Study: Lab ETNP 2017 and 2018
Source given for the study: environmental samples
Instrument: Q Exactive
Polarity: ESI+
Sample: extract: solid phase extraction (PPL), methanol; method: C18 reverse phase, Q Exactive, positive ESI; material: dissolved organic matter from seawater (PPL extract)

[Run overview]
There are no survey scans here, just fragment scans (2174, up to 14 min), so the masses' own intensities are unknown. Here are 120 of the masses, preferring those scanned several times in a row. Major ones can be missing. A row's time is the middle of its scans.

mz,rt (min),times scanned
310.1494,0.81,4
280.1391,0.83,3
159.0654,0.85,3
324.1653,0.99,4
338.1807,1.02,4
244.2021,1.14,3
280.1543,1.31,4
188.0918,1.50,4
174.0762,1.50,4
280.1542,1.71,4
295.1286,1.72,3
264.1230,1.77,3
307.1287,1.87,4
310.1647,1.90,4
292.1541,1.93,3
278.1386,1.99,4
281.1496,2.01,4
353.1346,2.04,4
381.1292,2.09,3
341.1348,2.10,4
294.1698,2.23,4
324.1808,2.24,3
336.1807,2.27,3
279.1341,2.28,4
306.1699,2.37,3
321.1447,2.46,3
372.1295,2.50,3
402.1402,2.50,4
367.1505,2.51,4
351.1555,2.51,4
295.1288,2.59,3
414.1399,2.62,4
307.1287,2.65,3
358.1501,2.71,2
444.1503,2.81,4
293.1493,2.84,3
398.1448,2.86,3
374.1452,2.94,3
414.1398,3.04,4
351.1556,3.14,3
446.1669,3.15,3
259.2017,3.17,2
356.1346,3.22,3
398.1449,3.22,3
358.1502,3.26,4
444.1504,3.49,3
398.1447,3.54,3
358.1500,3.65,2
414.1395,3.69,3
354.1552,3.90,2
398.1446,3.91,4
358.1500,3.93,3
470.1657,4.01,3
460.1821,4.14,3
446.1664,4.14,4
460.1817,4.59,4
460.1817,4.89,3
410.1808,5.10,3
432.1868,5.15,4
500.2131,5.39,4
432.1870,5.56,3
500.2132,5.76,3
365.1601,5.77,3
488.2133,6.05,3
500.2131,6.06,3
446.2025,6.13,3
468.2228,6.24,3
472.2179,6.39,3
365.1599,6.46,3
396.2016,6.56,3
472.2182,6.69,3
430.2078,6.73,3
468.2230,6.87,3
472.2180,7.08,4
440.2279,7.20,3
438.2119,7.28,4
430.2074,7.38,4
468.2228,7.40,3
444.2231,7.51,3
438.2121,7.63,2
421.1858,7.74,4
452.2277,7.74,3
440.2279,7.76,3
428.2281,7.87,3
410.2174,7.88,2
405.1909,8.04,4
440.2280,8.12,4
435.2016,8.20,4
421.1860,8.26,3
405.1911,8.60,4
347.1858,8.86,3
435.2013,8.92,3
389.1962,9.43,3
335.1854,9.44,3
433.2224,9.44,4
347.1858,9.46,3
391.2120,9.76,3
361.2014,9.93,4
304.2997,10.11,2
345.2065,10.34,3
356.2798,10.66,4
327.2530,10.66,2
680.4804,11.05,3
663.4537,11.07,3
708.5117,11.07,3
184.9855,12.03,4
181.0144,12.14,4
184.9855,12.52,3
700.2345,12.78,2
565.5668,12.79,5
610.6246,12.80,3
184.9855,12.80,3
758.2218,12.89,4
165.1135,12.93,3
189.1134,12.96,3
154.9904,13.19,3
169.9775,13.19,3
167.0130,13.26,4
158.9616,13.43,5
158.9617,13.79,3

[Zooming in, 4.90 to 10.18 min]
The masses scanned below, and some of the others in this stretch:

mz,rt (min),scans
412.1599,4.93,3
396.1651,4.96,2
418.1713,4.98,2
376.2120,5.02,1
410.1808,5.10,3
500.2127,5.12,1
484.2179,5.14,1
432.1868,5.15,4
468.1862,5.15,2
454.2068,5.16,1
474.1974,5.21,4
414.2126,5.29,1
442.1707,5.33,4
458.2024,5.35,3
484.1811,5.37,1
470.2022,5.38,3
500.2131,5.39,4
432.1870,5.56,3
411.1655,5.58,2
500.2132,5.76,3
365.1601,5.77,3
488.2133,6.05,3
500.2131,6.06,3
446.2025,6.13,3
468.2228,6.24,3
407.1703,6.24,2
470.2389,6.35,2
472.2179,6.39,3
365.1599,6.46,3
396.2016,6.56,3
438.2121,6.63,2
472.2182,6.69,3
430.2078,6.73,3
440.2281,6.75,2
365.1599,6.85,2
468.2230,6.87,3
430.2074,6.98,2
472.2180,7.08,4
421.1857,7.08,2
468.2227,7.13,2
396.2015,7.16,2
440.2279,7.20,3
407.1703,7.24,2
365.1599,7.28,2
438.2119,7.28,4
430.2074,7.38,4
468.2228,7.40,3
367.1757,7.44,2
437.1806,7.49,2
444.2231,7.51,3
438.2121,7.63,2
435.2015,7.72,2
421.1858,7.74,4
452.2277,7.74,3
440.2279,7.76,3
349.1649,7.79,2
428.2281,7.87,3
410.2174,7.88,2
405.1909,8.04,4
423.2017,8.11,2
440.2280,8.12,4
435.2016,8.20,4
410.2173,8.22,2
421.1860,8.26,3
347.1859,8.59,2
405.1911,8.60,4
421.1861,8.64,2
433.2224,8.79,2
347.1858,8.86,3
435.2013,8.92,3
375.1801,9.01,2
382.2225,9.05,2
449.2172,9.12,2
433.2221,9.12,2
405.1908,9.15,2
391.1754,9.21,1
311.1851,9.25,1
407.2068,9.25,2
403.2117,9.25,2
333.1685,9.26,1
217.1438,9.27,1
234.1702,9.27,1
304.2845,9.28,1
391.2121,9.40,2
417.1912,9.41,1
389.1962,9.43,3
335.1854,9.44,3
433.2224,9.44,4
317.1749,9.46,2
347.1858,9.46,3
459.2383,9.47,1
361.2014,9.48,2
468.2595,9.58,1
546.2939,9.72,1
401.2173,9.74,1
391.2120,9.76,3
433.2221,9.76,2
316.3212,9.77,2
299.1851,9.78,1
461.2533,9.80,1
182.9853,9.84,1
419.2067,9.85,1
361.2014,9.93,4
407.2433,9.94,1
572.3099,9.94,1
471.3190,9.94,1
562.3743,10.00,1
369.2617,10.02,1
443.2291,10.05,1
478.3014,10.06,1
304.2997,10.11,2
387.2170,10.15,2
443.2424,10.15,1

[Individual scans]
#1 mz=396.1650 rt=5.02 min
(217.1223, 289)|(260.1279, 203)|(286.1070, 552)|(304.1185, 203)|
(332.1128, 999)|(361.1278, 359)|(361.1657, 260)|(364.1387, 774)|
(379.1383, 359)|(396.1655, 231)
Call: Assigned ions: 379.1383 C19H23O8+, 364.1387 C18H22NO7+, 332.1128 C17H18NO6+, 286.1070 C16H16NO4+. Ion formula probably C19H26NO8+. Estimated probability 0.80.

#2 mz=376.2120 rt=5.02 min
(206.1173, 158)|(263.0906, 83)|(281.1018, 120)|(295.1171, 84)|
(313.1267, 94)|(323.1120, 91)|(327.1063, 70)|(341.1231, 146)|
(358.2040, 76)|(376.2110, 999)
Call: Peaks explained: 263.0906 C14H15O5+, 206.1173 C12H16NO2+. Likely formula C21H29NO5 ([M+H]+, ion C21H30NO5+). Estimated probability 0.71.

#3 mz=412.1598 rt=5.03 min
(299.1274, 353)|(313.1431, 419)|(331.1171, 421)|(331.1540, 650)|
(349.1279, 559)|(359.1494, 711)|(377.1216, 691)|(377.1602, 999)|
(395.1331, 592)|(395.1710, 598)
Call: Assigned product ions: 395.1331 C19H23O9+, 377.1216 C19H21O8+. Likely formula C19H22O9 ([M+NH4]+, ion C19H26NO9+). Estimated probability 0.89.

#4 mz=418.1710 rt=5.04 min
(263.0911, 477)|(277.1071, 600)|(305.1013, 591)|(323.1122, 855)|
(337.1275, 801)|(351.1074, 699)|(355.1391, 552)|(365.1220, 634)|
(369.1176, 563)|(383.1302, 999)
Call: Assigned ions: 365.1220 C18H21O8+, 351.1074 C17H19O8+, 337.1275 C17H21O7+, 323.1122 C16H19O7+, 305.1013 C16H17O6+, 277.1071 C15H17O5+. Likely formula C18H24O10 ([M+NH4]+, ion C18H28NO10+). Estimated probability 0.93.

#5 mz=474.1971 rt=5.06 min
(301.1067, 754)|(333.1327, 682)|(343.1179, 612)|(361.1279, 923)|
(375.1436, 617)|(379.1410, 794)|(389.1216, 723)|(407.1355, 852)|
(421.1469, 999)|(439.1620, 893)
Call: Assigned product ions: 439.1620 C21H27O10+, 407.1355 C20H23O9+, 389.1216 C20H21O8+, 375.1436 C20H23O7+, 361.1279 C19H21O7+, 333.1327 C18H21O6+. The ion is C21H32NO11+. Estimated probability 0.95.

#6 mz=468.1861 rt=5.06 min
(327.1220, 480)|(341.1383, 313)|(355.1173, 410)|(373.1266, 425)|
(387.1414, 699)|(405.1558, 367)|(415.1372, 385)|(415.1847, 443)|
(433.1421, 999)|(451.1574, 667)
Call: Peaks explained: 415.1372 C22H23O8+, 373.1266 C20H21O7+, 355.1173 C20H19O6+, 327.1220 C19H19O5+. The ion is C22H30NO10+. Estimated probability 0.97.

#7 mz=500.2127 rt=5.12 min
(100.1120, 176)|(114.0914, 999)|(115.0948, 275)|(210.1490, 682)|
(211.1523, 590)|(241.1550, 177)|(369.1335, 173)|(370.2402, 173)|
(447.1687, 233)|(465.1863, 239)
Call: Assigned product ions: 369.1335 C21H21O6+, 210.1490 C12H20NO2+. Ion formula probably C23H34NO11+.

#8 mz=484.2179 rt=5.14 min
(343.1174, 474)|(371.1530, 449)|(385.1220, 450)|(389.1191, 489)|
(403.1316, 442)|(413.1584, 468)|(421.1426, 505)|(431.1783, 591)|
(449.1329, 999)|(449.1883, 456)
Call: The ion is C23H34NO10+. Much of the strong signal is not assigned to this ion.

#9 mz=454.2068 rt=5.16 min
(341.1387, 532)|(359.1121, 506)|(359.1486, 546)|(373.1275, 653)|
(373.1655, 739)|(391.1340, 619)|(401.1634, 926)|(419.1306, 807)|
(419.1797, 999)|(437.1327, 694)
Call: Ion formula probably C22H32NO9+. Another ion of the same compound would help confirm this.

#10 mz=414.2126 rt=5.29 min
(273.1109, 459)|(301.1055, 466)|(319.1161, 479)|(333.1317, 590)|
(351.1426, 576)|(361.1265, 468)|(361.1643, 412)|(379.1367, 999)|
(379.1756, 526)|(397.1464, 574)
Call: Fragment formulas: 379.1756 C20H27O7+, 361.1643 C20H25O6+, 351.1426 C18H23O7+, 333.1317 C18H21O6+, 319.1161 C17H19O6+. Likely formula C20H28O8 ([M+NH4]+, ion C20H32NO8+).

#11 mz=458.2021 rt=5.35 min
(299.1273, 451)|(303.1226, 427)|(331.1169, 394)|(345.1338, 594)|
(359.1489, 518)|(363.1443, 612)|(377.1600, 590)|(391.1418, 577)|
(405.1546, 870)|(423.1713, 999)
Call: Assigned product ions: 405.1546 C21H25O8+, 377.1600 C20H25O7+, 363.1443 C19H23O7+, 345.1338 C19H21O6+. Likely formula C21H28O10 ([M+NH4]+, ion C21H32NO10+). Estimated probability 0.96.

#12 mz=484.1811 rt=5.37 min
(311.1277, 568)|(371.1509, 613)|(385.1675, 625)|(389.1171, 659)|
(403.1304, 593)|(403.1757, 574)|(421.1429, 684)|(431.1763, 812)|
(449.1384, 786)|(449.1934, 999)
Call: Ion formula probably C22H30NO11+.

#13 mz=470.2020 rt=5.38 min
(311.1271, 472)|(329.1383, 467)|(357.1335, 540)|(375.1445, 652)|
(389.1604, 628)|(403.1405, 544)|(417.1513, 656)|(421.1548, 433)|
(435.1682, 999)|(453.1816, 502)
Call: Fragments: 403.1405 C21H23O8+, 389.1604 C21H25O7+, 375.1445 C20H23O7+, 357.1335 C20H21O6+, 329.1383 C19H21O5+, 311.1271 C19H19O4+. The ion is C22H32NO10+. Estimated probability 1.00.

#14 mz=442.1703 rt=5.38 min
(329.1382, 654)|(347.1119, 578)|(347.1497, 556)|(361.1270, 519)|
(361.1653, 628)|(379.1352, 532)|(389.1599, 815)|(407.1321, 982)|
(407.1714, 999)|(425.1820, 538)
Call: Fragments: 407.1321 C20H23O9+, 347.1497 C19H23O6+, 347.1119 C18H19O7+, 329.1382 C19H21O5+. Likely formula C20H24O10 ([M+NH4]+, ion C20H28NO10+). Estimated probability 0.96.

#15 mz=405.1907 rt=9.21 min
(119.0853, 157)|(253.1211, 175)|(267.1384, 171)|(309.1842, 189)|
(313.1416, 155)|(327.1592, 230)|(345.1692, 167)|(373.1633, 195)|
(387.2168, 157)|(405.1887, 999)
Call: Fragments: 373.1633 C21H25O6+, 345.1692 C20H25O5+, 327.1592 C20H23O4+, 309.1842 C21H25O2+, 267.1384 C18H19O2+, 253.1211 C17H17O2+. Likely formula C22H28O7 ([M+H]+, ion C22H29O7+). Estimated probability 0.83.
Chance of each structure for C22H28O7 [M+H]+: COC(=O)C1CC(OC)C(=O)C2C1(C)CCC1C(=O)OC(c3ccoc3)CC12C: 0.19; COC(=O)C1C2C3(C=CC(OC)C2(C)C(=O)O3)C2CCC3(OC)CC12CC31CO1: 0.06; not listed: 0.75

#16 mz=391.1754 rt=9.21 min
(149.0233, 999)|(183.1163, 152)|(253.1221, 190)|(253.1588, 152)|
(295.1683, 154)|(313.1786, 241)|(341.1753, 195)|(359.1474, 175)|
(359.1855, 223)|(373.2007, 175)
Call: Candidate ion formulas, none certain: C21H27O7+ 0.79. Top candidate: [M+H]+ of C21H26O7. If C21H27O7+: peaks explained: 313.1786 C20H25O3+, 149.0233 C8H5O3+.

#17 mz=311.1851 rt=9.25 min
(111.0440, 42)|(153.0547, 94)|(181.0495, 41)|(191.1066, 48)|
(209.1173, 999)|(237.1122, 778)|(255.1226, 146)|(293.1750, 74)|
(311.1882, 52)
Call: Assigned ions: 255.1226 C13H19O5+, 237.1122 C13H17O4+, 209.1173 C12H17O3+, 153.0547 C8H9O3+. Likely formula C17H26O5 ([M+H]+, ion C17H27O5+). Estimated probability 0.83.

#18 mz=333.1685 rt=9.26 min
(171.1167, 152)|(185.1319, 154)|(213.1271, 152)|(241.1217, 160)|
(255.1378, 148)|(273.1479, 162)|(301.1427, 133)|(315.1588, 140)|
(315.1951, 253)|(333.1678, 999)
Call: Fragments: 273.1479 C17H21O3+, 241.1217 C16H17O2+, 213.1271 C15H17O+, 185.1319 C14H17+. The ion is C19H25O5+. Estimated probability 1.00.

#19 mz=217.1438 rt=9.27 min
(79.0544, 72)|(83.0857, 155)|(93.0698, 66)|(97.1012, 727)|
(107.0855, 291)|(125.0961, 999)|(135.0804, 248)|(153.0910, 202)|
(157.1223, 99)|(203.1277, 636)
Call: Peaks explained: 203.1277 C10H19O4+, 125.0961 C8H13O+, 107.0855 C8H11+, 97.1012 C7H13+. [M+H]+ of C11H20O4, probably Dimethyl azelate, COC(=O)CCCCCCCC(=O)OC. Estimated probability 0.71. Likely class: Fatty Acyls.
Chance of each structure for C11H20O4 [M+H]+: Dimethyl azelate, COC(=O)CCCCCCCC(=O)OC: 0.71; 10-Methoxy-10-oxodecanoic acid, COC(=O)CCCCCCCCC(=O)O: 0.04; not listed: 0.25

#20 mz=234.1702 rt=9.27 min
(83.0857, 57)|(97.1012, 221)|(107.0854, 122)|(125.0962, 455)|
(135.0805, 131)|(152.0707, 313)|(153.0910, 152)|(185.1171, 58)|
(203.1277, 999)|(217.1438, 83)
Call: Elutes with scan 19, and together they fit one molecule, C11H20O4, as [M+H]+ there and [M+NH4]+ here. Peaks explained: 203.1277 C10H19O4+, 125.0962 C8H13O+, 97.1012 C7H13+. Tentatively Dimethyl azelate, COC(=O)CCCCCCCC(=O)OC (C11H20O4, [M+NH4]+). Estimated probability 0.51. Likely class: Fatty Acyls.
Chance of each structure for C11H20O4 [M+NH4]+: Dimethyl azelate, COC(=O)CCCCCCCC(=O)OC: 0.51; 10-Methoxy-10-oxodecanoic acid, COC(=O)CCCCCCCCC(=O)O: 0.06; not listed: 0.43

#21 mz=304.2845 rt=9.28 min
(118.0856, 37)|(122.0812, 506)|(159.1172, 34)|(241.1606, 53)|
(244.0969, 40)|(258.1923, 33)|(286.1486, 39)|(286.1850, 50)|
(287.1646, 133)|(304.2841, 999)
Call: Likely formula C17H37NO3 ([M+H]+, ion C17H38NO3+). This scan alone may not settle the call. Estimated probability 0.75.
Chance of each structure for C17H37NO3 [M+H]+: N,N-bis(2-hydroxyethyl)tridecan-1-amine oxide, CCCCCCCCCCCCC[N+]([O-])(CCO)CCO: 0.37; not listed: 0.63

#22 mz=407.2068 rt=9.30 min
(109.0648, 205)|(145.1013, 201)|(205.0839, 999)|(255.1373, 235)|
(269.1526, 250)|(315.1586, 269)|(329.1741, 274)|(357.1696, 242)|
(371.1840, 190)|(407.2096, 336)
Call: Assigned product ions: 357.1696 C21H25O5+, 329.1741 C20H25O4+, 315.1586 C19H23O4+, 269.1526 C18H21O2+. Likely formula C22H30O7 ([M+H]+, ion C22H31O7+). Estimated probability 0.77.

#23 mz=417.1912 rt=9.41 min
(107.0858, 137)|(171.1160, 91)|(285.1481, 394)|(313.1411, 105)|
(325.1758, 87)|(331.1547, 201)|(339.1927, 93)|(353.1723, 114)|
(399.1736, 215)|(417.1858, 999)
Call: Mass differences fit C5H8O4 to 285.1481. Low-mass fragments fit 171.1160 C13H15+, 107.0858 C8H11+.

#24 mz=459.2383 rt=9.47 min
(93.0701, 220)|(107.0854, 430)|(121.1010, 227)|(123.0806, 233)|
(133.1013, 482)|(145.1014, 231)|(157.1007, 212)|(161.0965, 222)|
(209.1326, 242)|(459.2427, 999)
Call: Assigned product ions: 209.1326 C16H17+, 133.1013 C10H13+, 107.0854 C8H11+. Ion formula probably C26H35O7+. Estimated probability 0.83.

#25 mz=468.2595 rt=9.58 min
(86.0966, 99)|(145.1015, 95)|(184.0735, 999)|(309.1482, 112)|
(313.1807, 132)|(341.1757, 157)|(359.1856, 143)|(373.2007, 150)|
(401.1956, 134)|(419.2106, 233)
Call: Low-mass fragments fit 145.1015 C11H13+, 86.0966 C5H12N+.

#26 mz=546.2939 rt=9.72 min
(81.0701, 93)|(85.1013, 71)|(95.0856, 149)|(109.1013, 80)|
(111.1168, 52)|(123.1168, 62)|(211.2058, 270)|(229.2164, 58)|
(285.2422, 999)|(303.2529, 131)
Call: Fragment formulas: 285.2422 C17H33O3+, 211.2058 C14H27O+, 95.0856 C7H11+. Tentatively the lipid SQMG 14:0 (C23H44O11S, [M+NH4]+). Estimated probability 0.67.

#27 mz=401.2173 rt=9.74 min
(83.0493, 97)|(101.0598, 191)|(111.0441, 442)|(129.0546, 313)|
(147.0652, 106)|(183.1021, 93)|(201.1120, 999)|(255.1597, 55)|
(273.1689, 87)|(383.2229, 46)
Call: Possibly a dimer of the ion at 201.1120. Candidate ion formulas, none certain: C20H33O8+ 0.77. Top candidate: [M+H]+ of C20H32O8. If C20H33O8+: fragments: 201.1120 C10H17O4+, 111.0441 C6H7O2+.

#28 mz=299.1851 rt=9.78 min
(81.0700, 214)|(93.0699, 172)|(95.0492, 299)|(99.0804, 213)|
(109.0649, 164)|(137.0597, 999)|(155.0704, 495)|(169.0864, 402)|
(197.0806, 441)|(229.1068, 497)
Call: Peaks explained: 229.1068 C11H17O5+, 197.0806 C10H13O4+, 155.0704 C8H11O3+, 137.0597 C8H9O2+. Ion formula probably C16H27O5+. Estimated probability 0.83.
Chance of each structure for C16H26O5 [M+H]+: CCCCCCC(O)C1CC(O)C2=C(O1)C(O)CCC2=O: 0.13; CCOC(=O)C(=CC1C(C(=O)OC(C)(C)C)C1(C)C)OC: 0.08; not listed: 0.79

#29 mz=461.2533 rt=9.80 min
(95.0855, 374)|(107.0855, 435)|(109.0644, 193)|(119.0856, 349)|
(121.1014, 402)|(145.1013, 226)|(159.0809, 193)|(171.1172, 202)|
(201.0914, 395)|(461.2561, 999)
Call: Assigned product ions: 121.1014 C9H13+, 107.0855 C8H11+. Ion formula probably C26H37O7+. Estimated probability 0.57.

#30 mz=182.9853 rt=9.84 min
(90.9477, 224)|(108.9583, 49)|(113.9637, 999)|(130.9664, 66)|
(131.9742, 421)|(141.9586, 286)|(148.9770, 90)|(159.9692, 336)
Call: Reads as inorganic or metal-containing ion. Estimated probability 0.80.

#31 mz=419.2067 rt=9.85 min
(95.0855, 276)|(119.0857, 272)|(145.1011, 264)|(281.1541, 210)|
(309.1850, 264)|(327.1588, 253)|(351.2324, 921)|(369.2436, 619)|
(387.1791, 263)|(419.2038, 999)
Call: Mass differences fit CH4O to 387.1791. Low-mass fragments fit 145.1011 C11H13+, 119.0857 C9H11+, 95.0855 C7H11+.

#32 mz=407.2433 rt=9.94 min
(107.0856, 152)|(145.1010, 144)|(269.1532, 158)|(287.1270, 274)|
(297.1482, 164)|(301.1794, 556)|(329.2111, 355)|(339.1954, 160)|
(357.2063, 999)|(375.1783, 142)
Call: Fragment formulas: 357.2063 C22H29O4+, 339.1954 C22H27O3+, 329.2111 C21H29O3+, 301.1794 C19H25O3+, 145.1010 C11H13+, 107.0856 C8H11+. Likely formula C23H34O6 ([M+H]+, ion C23H35O6+). Estimated probability 0.86.

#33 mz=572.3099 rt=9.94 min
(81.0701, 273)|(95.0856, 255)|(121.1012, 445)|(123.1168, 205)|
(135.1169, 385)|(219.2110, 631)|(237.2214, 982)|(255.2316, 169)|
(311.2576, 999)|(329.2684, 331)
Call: Fragments: 311.2576 C19H35O3+, 237.2214 C16H29O+. Likely the lipid SQMG 16:1 (C25H46O11S, [M+NH4]+). Estimated probability 0.79.

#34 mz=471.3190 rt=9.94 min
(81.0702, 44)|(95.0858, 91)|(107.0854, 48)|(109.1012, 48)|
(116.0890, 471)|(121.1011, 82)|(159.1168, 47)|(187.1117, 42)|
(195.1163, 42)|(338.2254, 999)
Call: Low-mass fragments fit 121.1011 C9H13+, 95.0858 C7H11+.

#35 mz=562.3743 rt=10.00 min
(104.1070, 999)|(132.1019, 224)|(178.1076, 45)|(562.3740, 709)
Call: Assigned product ions: 178.1076 C7H16NO4+, 132.1019 C6H14NO2+, 104.1070 C5H14NO+. [M+H]+ of C32H51NO7; a weak lead is LDGCC 22:6, CCC=CCC=CCC=CCC=CCC=CCC=CCCC(=O)OCC(O)COC(OCC[N+](C)(C)C)C(=O)[O-] or something close to it. Estimated probability 0.67. Likely class: Glycerolipids.

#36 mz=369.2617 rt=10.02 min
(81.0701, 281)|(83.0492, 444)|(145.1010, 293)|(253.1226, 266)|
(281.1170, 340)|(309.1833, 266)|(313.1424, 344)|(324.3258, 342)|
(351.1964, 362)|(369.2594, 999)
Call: The ion is C19H38NaO5+. Another ion of the same compound would help confirm this.

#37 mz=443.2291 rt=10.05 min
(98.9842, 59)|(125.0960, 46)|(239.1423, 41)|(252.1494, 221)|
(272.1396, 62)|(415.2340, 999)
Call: Assigned product ions: 415.2340 C22H31N4O4+, 252.1494 C16H18N3+. Ion formula probably C23H31N4O5+. Estimated probability 0.83.

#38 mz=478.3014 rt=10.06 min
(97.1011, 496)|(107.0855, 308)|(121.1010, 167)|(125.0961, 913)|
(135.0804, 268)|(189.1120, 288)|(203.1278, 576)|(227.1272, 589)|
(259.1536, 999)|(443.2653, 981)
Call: Peaks explained: 443.2653 C23H39O8+, 259.1536 C13H23O5+, 227.1272 C12H19O4+, 203.1278 C10H19O4+, 125.0961 C8H13O+, 97.1011 C7H13+. Ion formula probably C23H44NO9+.

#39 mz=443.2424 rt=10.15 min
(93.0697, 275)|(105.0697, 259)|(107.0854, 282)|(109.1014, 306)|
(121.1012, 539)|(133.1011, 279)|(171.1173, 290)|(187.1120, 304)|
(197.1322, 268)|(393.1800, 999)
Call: The ion is C26H35O6+. This scan alone may not settle the call. Estimated probability 0.91.

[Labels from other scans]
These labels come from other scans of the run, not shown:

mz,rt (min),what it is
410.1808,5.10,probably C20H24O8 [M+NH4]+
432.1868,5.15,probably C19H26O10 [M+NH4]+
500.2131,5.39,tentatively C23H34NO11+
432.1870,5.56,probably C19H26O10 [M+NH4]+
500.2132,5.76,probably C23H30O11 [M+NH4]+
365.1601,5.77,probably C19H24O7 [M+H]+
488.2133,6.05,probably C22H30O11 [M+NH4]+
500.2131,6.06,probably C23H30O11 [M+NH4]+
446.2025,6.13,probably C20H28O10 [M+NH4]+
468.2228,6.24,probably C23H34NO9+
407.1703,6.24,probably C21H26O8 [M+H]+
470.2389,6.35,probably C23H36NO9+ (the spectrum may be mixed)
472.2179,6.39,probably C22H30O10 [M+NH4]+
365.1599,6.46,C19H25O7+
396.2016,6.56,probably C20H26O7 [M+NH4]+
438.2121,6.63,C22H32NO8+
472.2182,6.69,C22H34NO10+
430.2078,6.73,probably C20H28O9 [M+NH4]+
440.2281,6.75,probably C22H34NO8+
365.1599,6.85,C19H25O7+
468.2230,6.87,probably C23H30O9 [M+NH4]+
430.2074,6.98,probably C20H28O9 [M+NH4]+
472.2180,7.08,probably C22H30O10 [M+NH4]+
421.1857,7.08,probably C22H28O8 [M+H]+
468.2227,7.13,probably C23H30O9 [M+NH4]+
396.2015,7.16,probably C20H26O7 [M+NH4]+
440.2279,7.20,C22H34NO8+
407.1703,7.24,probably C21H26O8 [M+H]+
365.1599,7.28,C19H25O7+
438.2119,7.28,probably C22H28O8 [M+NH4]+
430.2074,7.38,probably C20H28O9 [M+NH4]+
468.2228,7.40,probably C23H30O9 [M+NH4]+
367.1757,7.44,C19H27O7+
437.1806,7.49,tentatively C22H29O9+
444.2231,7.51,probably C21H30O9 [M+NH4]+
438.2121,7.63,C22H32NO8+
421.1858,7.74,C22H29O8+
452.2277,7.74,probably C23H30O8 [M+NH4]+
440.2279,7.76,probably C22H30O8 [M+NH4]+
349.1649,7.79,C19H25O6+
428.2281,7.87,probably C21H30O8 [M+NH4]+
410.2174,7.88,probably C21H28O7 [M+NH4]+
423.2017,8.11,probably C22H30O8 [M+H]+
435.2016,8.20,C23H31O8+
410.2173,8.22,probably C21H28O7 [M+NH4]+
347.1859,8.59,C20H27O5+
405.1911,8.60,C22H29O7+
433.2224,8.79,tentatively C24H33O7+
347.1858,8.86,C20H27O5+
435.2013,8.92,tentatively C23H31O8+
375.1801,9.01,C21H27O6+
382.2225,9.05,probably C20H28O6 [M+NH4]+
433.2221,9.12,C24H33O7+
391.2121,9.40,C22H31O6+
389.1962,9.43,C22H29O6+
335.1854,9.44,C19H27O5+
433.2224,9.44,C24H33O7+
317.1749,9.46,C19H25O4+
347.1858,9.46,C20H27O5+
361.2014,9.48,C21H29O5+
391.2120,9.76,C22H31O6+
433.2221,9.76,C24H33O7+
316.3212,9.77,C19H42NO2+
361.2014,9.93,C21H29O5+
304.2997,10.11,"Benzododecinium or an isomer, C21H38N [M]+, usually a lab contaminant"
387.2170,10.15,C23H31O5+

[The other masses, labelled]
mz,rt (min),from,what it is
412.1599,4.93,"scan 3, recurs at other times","probably C19H22O9 [M+NH4]+ (perhaps background, or a peak's tail)"
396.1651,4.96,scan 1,tentatively C19H26NO8+
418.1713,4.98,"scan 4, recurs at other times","probably C18H24O10 [M+NH4]+ (perhaps background, or a peak's tail)"
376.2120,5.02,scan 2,probably C21H29NO5 [M+H]+
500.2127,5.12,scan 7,tentatively C23H34NO11+
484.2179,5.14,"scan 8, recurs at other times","probably C23H34NO10+ (the spectrum may be mixed) (perhaps background, or a peak's tail)"
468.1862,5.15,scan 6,C22H30NO10+
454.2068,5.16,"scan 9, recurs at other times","tentatively C22H32NO9+ (perhaps background, or a peak's tail)"
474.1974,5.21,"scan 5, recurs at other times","C21H32NO11+ (perhaps background, or a peak's tail)"
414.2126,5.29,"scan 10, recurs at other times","probably C20H28O8 [M+NH4]+ (perhaps background, or a peak's tail)"
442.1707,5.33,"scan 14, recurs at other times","probably C20H24O10 [M+NH4]+ (perhaps background, or a peak's tail)"
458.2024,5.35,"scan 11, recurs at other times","probably C21H28O10 [M+NH4]+ (perhaps background, or a peak's tail)"
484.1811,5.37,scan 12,tentatively C22H30NO11+
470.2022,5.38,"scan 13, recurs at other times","C22H32NO10+ (perhaps background, or a peak's tail)"
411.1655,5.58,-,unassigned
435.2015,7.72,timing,probably [M+H]+ of the molecule that gives 452.2277 (C23H30O8)
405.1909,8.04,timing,probably [M+H-H2O]+ of the molecule that gives 423.2017 (C22H30O8)
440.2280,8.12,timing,probably [M+NH4]+ of the molecule that gives 423.2017 (C22H30O8)
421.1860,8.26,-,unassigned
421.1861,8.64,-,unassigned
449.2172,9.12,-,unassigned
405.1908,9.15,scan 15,probably C22H28O7 [M+H]+
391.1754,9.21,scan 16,unassigned
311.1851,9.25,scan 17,probably C17H26O5 [M+H]+
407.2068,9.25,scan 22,probably C22H30O7 [M+H]+
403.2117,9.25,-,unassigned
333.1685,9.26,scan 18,C19H25O5+
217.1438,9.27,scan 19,"likely Dimethyl azelate, C11H20O4 [M+H]+"
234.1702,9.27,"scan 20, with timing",probably [M+NH4]+ of the molecule that gives 217.1438 (likely Dimethyl azelate)
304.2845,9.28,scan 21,probably C17H37NO3 [M+H]+
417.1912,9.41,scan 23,unassigned
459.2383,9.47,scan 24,tentatively C26H35O7+
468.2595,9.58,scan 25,unassigned
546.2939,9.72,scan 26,"tentatively SQMG 14:0, C23H44O11S [M+NH4]+"
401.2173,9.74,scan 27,unassigned
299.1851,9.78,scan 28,tentatively C16H27O5+
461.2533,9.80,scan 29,tentatively C26H37O7+
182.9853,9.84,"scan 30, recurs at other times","probably an inorganic or metal-containing ion (perhaps background, or a peak's tail)"
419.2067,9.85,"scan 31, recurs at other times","unassigned (perhaps background, or a peak's tail)"
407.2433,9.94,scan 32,probably C23H34O6 [M+H]+
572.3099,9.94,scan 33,"likely SQMG 16:1, C25H46O11S [M+NH4]+"
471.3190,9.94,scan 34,unassigned
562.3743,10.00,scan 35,"tentatively LDGCC 22:6 or an isomer, C32H51NO7 [M+H]+"
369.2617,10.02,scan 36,probably C19H38NaO5+
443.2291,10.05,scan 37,tentatively C23H31N4O5+
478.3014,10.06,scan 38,tentatively C23H44NO9+
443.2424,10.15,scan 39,probably C26H35O6+

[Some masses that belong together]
- At 7.74 min, 2 masses probably come from one molecule, C23H30O8: 452.2277 [M+NH4]+ and 435.2015 [M+H]+.
- At 8.11 min, 3 masses probably come from one molecule, C22H30O8: 423.2017 [M+H]+, 440.2280 [M+NH4]+ and 405.1909 [M+H-H2O]+.
- At 9.27 min, 2 masses probably come from one molecule, likely Dimethyl azelate (C11H20O4): 217.1438 [M+H]+ and 234.1702 [M+NH4]+.